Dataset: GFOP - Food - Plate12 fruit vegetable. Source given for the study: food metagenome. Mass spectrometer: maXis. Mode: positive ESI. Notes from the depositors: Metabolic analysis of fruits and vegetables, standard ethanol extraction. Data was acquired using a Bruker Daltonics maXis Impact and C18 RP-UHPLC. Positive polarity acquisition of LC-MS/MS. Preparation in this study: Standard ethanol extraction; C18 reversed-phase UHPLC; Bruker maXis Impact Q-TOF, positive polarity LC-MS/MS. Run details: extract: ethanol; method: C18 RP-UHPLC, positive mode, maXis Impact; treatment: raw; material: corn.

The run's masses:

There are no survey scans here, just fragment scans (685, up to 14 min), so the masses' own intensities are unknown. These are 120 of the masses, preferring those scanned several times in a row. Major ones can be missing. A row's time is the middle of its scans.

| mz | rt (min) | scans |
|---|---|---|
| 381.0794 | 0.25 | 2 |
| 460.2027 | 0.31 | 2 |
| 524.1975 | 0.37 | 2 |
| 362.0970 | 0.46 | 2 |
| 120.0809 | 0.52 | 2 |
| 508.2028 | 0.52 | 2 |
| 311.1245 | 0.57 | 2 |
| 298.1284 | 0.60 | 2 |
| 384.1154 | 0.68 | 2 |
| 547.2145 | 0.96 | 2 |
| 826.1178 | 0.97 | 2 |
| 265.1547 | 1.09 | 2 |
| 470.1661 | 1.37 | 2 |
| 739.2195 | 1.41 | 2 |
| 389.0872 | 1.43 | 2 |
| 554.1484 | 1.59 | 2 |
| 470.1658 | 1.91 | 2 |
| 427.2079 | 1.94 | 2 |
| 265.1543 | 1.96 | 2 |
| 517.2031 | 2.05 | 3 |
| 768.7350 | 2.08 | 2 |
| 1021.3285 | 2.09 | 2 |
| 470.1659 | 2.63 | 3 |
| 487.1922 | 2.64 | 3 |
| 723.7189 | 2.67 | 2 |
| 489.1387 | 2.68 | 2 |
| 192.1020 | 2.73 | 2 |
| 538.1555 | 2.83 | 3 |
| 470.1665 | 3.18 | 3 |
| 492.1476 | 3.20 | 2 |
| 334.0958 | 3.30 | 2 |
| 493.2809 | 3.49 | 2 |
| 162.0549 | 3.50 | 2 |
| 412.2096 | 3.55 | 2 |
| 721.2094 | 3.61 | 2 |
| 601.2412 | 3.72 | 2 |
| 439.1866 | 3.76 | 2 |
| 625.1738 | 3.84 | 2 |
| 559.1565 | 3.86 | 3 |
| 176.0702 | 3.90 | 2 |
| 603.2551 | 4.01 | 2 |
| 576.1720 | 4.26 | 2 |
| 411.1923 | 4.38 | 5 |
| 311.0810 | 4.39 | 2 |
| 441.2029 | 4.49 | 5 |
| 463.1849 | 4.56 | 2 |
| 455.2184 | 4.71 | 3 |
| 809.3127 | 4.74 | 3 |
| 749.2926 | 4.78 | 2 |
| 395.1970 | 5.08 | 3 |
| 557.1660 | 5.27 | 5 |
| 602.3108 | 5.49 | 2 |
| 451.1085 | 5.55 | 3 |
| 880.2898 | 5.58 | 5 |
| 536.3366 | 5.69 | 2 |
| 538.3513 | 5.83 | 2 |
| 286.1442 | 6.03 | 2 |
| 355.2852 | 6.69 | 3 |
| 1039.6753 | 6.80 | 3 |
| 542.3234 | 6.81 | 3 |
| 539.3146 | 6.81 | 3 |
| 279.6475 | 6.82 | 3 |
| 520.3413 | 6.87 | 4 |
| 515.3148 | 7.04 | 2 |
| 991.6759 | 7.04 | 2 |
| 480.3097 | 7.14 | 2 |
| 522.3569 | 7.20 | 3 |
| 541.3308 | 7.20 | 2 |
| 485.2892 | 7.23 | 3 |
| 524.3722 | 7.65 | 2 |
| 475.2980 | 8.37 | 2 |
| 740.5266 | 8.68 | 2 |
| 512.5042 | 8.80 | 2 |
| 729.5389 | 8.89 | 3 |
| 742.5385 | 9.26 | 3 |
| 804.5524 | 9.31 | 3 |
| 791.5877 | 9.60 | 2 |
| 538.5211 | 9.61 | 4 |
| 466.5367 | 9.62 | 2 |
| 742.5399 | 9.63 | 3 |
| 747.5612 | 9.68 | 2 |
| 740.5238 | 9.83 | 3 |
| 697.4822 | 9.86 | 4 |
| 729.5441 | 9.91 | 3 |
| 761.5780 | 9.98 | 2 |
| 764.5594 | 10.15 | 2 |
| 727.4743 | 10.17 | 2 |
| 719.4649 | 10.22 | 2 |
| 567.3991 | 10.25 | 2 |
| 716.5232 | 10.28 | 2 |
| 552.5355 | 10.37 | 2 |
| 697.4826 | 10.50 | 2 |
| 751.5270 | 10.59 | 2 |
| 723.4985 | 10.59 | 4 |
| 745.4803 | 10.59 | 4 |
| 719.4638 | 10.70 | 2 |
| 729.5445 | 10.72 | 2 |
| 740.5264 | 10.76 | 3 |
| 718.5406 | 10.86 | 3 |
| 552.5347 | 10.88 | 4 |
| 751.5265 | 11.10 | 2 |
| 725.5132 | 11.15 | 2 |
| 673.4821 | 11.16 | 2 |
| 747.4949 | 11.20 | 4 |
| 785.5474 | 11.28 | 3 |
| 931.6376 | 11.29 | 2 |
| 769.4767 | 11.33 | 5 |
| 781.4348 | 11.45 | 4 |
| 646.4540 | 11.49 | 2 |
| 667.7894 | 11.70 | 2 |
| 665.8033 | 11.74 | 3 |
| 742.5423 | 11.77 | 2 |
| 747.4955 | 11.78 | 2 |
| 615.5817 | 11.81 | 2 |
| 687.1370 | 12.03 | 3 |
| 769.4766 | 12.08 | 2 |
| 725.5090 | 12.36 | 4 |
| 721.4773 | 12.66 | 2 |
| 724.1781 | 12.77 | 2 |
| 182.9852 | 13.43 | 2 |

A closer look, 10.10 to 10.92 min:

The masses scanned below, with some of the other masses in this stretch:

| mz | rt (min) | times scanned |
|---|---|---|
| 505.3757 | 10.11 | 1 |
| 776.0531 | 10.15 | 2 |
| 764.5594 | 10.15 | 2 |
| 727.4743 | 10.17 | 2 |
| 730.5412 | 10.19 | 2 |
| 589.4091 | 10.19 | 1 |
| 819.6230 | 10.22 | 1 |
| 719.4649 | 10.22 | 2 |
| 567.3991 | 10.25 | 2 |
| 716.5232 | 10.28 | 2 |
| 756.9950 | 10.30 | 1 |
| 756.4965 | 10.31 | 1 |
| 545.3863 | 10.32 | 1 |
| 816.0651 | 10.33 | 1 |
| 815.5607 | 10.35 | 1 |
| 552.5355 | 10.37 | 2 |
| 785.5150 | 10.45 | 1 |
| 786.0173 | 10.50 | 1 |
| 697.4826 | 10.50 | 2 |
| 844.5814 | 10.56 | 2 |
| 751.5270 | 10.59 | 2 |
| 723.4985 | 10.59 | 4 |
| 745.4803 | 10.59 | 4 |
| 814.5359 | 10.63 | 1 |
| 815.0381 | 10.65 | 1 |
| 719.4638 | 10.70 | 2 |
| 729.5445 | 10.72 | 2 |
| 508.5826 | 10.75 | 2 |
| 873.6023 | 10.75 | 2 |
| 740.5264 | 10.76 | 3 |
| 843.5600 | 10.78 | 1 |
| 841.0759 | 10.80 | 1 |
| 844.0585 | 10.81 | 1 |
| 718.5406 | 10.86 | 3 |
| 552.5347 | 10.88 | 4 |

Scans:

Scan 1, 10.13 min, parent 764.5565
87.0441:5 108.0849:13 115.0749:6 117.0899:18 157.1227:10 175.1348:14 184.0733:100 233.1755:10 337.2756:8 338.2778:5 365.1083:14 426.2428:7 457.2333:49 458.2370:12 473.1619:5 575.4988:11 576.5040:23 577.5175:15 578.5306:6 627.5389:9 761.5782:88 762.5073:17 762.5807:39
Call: [M+H]+ of PC O-36:6, C44H78NO7P (rule-based lipid annotation).
Peak formulas, by exact mass:
87.0441: C4H7O2+
115.0749: C6H11O2+
157.1227: C9H17O2+
175.1348: C12H17N+•
184.0733: C5H15NO4P+
233.1755: C12H25O4+
337.2756: C21H37O3+
426.2428: C22H37NO5P+
457.2333: C23H38O7P+
577.5175: C37H69O4+
627.5389: C41H71O4+

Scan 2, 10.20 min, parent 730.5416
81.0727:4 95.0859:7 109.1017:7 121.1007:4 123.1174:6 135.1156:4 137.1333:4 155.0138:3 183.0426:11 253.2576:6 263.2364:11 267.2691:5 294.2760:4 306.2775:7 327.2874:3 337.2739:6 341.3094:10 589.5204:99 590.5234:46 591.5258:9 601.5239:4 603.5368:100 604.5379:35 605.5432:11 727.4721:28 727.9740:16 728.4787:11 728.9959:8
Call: Level 3: PE 35:2 | C40H76NO8P | [M+H]+.
Peak formulas, by exact mass:
95.0859: C7H11+
109.1017: C8H13+
121.1007: C9H13+
123.1174: C9H15+
183.0426: C5H12O5P+
263.2364: C18H31O+
267.2691: C18H35O+
306.2775: C20H36NO+
337.2739: C21H37O3+
341.3094: C24H39N+•
589.5204: C38H69O4+
603.5368: C39H71O4+

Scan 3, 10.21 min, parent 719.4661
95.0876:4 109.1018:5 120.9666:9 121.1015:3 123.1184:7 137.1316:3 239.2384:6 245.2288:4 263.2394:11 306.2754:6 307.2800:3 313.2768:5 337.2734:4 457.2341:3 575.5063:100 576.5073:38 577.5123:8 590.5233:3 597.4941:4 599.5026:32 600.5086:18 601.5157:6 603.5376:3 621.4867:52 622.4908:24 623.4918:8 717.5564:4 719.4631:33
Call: Ion formula probably C39H69NaO8P+. (p = 0.64).
Peak formulas, by exact mass:
109.1018: C8H13+
239.2384: C16H31O+
575.5063: C37H67O4+
599.5026: C37H68NaO4+
621.4867: C39H66NaO4+ (H3PO4 lost)
719.4631: C39H69NaO8P+ precursor

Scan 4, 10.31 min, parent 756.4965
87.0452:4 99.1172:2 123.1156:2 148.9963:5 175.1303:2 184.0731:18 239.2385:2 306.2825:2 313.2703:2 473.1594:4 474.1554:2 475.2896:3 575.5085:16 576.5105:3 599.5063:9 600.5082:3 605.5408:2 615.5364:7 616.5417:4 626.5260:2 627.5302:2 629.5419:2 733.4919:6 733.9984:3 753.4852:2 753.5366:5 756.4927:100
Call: Likely the lipid LPC 36:10 (C44H70NO7P, [M+H]+). This scan alone may not settle the call. (p = 0.72).
Peak formulas, by exact mass:
87.0452: C4H7O2+
99.1172: C7H15+
184.0731: C5H15NO4P+
239.2385: C16H31O+
599.5063: C39H67O4+
616.5417: C43H70NO+
626.5260: C41H70O4+•
756.4927: C44H71NO7P+ precursor

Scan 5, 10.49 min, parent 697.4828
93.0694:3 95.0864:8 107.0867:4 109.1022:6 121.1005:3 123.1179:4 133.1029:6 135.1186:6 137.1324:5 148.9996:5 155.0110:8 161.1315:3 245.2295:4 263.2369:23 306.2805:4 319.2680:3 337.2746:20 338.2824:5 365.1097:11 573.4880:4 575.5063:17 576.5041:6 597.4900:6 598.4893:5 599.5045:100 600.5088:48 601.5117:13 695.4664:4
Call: C39H70O8P+; most likely C39H69O8P as [M+H]+. No structure assigned. (p = 0.95). Class: Glycerophospholipids.
Peak formulas, by exact mass:
95.0864: C7H11+
107.0867: C8H11+
109.1022: C8H13+
137.1324: C10H17+
148.9996: C4H6O4P+
155.0110: C3H8O5P+
263.2369: C18H31O+
337.2746: C21H37O3+
573.4880: C37H65O4+
575.5063: C37H67O4+
597.4900: C39H65O4+
599.5045: C39H67O4+ (H3PO4 lost)

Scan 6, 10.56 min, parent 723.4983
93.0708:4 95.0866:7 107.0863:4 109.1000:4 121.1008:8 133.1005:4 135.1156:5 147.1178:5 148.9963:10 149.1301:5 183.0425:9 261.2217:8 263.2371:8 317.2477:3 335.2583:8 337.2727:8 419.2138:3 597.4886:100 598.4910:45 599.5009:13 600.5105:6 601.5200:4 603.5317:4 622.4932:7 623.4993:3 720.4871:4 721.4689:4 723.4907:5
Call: C41H72O8P+; most likely C41H71O8P as [M+H]+. No structure assigned. (p = 0.97).
Peak formulas, by exact mass:
95.0866: C7H11+
121.1008: C9H13+
147.1178: C11H15+
183.0425: C5H12O5P+
261.2217: C18H29O+
263.2371: C18H31O+
335.2583: C21H35O3+
337.2727: C21H37O3+
599.5009: C39H67O4+
723.4907: C41H72O8P+ precursor
Possible structures for C41H71O8P [M+H]+ (probability):
CCC=CCC=CCC=CCCCCCCCC(=O)OC(COC(=O)CCCCCCCC=CCC=CCCCCC)COP(=O)(O)OCC 0.47
none of these 0.53

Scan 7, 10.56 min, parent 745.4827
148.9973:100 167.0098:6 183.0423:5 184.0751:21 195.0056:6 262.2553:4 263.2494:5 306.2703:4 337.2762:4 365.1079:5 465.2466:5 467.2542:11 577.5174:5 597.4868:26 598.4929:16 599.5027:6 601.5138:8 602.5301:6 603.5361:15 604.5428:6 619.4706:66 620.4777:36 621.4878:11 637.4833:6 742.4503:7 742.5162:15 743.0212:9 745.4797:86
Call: Comes out with scan 6, and together they fit one molecule, C41H71O8P, as [M+H]+ there and [M+Na]+ here. So this ion is probably C41H71NaO8P+.
Peak formulas, by exact mass:
148.9973: C2H7NaO4P+
603.5361: C39H71O4+
621.4878: C39H66NaO4+
745.4797: C41H71NaO8P+ precursor

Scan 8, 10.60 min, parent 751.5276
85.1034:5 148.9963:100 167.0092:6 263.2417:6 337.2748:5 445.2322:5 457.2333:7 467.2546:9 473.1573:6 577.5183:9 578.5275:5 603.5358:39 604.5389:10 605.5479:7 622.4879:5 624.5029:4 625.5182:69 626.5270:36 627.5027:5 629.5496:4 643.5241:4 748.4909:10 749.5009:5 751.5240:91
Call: Composition C41H77NaO8P+; not identified further. (p = 0.99). Class: Glycerophospholipids.
Peak formulas, by exact mass:
167.0092: C2H9NaO5P+
337.2748: C21H37O3+
467.2546: C23H41NaO6P+
626.5270: C39H71NaO4+•
627.5027: C40H67O5+
629.5496: C39H74NaO4+
751.5240: C41H77NaO8P+ precursor

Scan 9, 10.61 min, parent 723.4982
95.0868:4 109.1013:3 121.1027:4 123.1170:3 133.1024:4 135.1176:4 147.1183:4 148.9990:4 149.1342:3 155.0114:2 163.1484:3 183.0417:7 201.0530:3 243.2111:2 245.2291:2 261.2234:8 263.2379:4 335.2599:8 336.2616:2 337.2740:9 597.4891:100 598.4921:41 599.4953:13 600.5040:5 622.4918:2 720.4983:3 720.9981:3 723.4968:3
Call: C41H72O8P+; most likely C41H71O8P as [M+H]+. No structure assigned. (p = 0.99).
Peak formulas, by exact mass:
95.0868: C7H11+
135.1176: C10H15+
148.9990: C4H6O4P+
183.0417: C5H12O5P+
261.2234: C18H29O+
263.2379: C18H31O+
335.2599: C21H35O3+
337.2740: C21H37O3+
723.4968: C41H72O8P+ precursor
Possible structures for C41H71O8P [M+H]+ (probability):
CCC=CCC=CCC=CCCCCCCCC(=O)OC(COC(=O)CCCCCCCC=CCC=CCCCCC)COP(=O)(O)OCC 0.47
none of these 0.53

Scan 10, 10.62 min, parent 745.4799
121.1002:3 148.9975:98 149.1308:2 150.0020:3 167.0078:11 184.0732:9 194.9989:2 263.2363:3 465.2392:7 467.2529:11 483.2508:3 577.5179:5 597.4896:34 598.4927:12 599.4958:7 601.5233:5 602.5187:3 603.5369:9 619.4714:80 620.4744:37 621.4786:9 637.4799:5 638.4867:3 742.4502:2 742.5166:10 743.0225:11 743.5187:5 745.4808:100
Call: Comes out with scan 6, and together they fit one molecule, C41H71O8P, as [M+H]+ there and [M+Na]+ here. So this ion is probably C41H71NaO8P+.
Peak formulas, by exact mass:
148.9975: C2H7NaO4P+
167.0078: C2H9NaO5P+
601.5233: C39H69O4+
603.5369: C39H71O4+
745.4808: C41H71NaO8P+ precursor

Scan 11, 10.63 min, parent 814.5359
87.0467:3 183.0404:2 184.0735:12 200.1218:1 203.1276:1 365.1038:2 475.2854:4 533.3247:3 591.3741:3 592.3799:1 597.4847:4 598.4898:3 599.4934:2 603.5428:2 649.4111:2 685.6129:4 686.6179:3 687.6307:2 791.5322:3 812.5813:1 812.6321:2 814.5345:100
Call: Level 4: C47H77NO8P+.
Peak formulas, by exact mass:
184.0735: C5H15NO4P+
203.1276: C10H19O4+
814.5345: C47H77NO8P+ precursor

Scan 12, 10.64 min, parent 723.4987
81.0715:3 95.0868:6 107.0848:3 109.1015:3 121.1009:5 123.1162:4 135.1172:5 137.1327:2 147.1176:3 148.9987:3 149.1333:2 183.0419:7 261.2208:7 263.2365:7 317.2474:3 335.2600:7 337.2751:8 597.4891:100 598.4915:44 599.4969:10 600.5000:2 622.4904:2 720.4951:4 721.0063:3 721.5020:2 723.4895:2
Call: C41H72O8P+; most likely C41H71O8P as [M+H]+. No structure assigned. (p = 0.99).
Peak formulas, by exact mass:
95.0868: C7H11+
121.1009: C9H13+
123.1162: C9H15+
135.1172: C10H15+
183.0419: C5H12O5P+
261.2208: C18H29O+
263.2365: C18H31O+
335.2600: C21H35O3+
337.2751: C21H37O3+
723.4895: C41H72O8P+ precursor
Possible structures for C41H71O8P [M+H]+ (probability):
CCC=CCC=CCC=CCCCCCCCC(=O)OC(COC(=O)CCCCCCCC=CCC=CCCCCC)COP(=O)(O)OCC 0.47
none of these 0.53

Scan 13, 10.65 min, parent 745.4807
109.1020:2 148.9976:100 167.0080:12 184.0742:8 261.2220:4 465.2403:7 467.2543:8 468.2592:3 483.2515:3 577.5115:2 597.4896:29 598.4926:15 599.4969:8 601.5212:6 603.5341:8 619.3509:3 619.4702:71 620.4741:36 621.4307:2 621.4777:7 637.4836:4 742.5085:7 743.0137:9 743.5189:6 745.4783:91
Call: Comes out with scan 6, and together they fit one molecule, C41H71O8P, as [M+H]+ there and [M+Na]+ here. The ion is then C41H71NaO8P+.
Peak formulas, by exact mass:
148.9976: C2H7NaO4P+
167.0080: C2H9NaO5P+
603.5341: C39H71O4+
745.4783: C41H71NaO8P+ precursor

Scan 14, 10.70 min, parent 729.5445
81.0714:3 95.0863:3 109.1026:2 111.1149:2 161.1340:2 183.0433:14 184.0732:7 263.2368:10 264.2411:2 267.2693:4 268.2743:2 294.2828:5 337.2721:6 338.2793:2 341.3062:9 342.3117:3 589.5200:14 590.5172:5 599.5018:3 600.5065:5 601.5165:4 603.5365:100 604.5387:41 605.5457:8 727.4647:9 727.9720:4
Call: C41H78O8P+; most likely C41H77O8P as [M+H]+. No structure assigned. (p = 0.95). Class: Glycerophospholipids.
Peak formulas, by exact mass:
263.2368: C18H31O+
267.2693: C18H35O+
337.2721: C21H37O3+
341.3062: C21H41O3+
589.5200: C38H69O4+
601.5165: C39H69O4+
603.5365: C39H71O4+

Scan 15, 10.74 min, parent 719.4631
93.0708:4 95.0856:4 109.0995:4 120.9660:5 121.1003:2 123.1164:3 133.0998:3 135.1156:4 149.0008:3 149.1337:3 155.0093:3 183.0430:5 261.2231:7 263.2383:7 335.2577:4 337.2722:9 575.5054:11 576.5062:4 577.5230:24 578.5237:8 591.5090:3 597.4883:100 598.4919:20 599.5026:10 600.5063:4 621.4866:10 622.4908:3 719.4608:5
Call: Ion formula probably C39H69NaO8P+. (p = 0.68).
Peak formulas, by exact mass:
95.0856: C7H11+
261.2231: C18H29O+
263.2383: C18H31O+
577.5230: C37H69O4+
597.4883: C37H66NaO4+
599.5026: C37H68NaO4+
621.4866: C39H66NaO4+ (H3PO4 lost)
719.4608: C39H69NaO8P+ precursor

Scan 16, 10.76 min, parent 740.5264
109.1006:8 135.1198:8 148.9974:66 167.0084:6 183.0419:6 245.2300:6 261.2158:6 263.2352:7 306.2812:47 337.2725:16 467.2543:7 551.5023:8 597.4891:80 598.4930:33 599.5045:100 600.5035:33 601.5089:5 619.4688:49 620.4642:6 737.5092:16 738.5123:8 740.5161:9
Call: Level 3: PE 36:4 | C41H74NO8P | [M+H]+. Only the total of carbons and double bonds is known.
Peak formulas, by exact mass:
109.1006: C8H13+
183.0419: C5H12O5P+
306.2812: C20H36NO+
337.2725: C21H37O3+
467.2543: C25H40O6P+
551.5023: C35H67O4+
599.5045: C39H67O4+
619.4688: C34H68O7P+

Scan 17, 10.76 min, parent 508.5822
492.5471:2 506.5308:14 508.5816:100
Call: Ion formula probably C35H74N+. This scan alone may not settle the call.

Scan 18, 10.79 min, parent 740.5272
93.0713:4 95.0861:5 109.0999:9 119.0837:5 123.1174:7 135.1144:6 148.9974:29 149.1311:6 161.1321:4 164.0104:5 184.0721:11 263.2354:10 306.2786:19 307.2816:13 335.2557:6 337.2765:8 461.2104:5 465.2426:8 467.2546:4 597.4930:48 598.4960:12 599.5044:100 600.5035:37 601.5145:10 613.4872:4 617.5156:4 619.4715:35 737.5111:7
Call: Composition C41H75NO8P+; not identified further. (p = 0.93). Class: Glycerophospholipids.
Peak formulas, by exact mass:
95.0861: C7H11+
123.1174: C9H15+
161.1321: C12H17+
164.0104: C4H7NO4P+
263.2354: C18H31O+
306.2786: C20H36NO+
467.2546: C25H40O6P+
597.4930: C39H65O4+
599.5044: C39H67O4+
613.4872: C39H65O5+
617.5156: C39H69O5+
619.4715: C34H68O7P+

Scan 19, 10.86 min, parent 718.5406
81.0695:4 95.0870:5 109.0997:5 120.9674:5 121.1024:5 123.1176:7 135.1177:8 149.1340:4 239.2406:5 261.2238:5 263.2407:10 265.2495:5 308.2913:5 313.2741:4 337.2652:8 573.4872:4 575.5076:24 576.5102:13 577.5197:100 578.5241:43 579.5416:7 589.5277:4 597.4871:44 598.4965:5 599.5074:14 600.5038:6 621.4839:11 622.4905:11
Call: Fragments are those of a phosphatidylethanolamine. Mass fits PE 34:1, C39H76NO8P, as [M+H]+. Sum composition; the individual chains are not resolved.
Peak formulas, by exact mass:
81.0695: C6H9+
121.1024: C9H13+
123.1176: C9H15+
135.1177: C10H15+
313.2741: C19H37O3+
575.5076: C37H67O4+
576.5102: C33H71NO4P+
577.5197: C37H69O4+
597.4871: C32H70O7P+
598.4965: C35H69NO4P+
600.5038: C38H66NO4+
621.4839: C34H70O7P+ (C5H7NO lost)

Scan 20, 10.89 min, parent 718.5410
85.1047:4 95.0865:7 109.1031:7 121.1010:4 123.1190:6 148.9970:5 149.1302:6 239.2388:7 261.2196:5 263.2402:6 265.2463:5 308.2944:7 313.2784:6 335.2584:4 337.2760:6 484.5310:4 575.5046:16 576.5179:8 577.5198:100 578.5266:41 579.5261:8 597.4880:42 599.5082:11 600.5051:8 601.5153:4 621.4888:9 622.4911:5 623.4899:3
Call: Fragments are those of a phosphatidylethanolamine. Mass fits PE 34:1, C39H76NO8P, as [M+H]+. Only the total of carbons and double bonds is known.
Peak formulas, by exact mass:
95.0865: C7H11+
239.2388: C16H31O+
308.2944: C20H38NO+
337.2760: C21H37O3+
575.5046: C37H67O4+
577.5198: C37H69O4+
578.5266: C33H73NO4P+
597.4880: C32H70O7P+

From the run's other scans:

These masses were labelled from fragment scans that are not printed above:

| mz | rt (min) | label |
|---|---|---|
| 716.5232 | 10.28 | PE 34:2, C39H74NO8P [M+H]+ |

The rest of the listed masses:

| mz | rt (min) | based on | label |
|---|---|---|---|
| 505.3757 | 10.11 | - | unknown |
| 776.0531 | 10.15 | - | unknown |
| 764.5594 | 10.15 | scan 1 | PC O-36:6, C44H78NO7P [M+H]+ |
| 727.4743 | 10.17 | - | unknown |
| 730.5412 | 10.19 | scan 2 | PE 35:2, C40H76NO8P [M+H]+ |
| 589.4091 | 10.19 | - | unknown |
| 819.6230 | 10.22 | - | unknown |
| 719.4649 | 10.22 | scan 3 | tentatively C39H69NaO8P+ |
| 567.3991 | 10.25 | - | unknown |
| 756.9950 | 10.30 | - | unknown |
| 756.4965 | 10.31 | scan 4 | likely LPC 36:10, C44H70NO7P [M+H]+ |
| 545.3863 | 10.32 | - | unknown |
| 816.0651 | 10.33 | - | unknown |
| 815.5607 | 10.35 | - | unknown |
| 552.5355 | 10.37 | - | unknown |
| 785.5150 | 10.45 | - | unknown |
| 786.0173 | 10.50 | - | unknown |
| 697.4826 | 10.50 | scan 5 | probably C39H69O8P [M+H]+ |
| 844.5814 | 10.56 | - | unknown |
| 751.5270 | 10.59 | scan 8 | C41H77NaO8P+ |
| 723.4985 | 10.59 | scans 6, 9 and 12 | probably C41H71O8P [M+H]+ |
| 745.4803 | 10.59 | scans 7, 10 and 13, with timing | probably [M+Na]+ of the molecule that gives 723.4985 (C41H71O8P) |
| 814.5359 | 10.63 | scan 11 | C47H77NO8P+ |
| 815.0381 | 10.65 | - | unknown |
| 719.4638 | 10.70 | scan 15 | tentatively C39H69NaO8P+ |
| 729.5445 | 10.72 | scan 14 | probably C41H77O8P [M+H]+ |
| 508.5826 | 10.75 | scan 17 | tentatively C35H74N+ |
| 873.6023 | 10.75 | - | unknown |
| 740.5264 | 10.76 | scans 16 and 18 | PE 36:4, C41H74NO8P [M+H]+ |
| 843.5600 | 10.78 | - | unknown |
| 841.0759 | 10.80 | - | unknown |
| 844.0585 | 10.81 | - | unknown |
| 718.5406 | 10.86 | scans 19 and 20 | PE 34:1, C39H76NO8P [M+H]+ |
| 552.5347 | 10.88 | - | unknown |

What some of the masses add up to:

- At 10.59 min, 2 masses probably come from one molecule, C41H71O8P: 723.4985 [M+H]+ and 745.4803 [M+Na]+.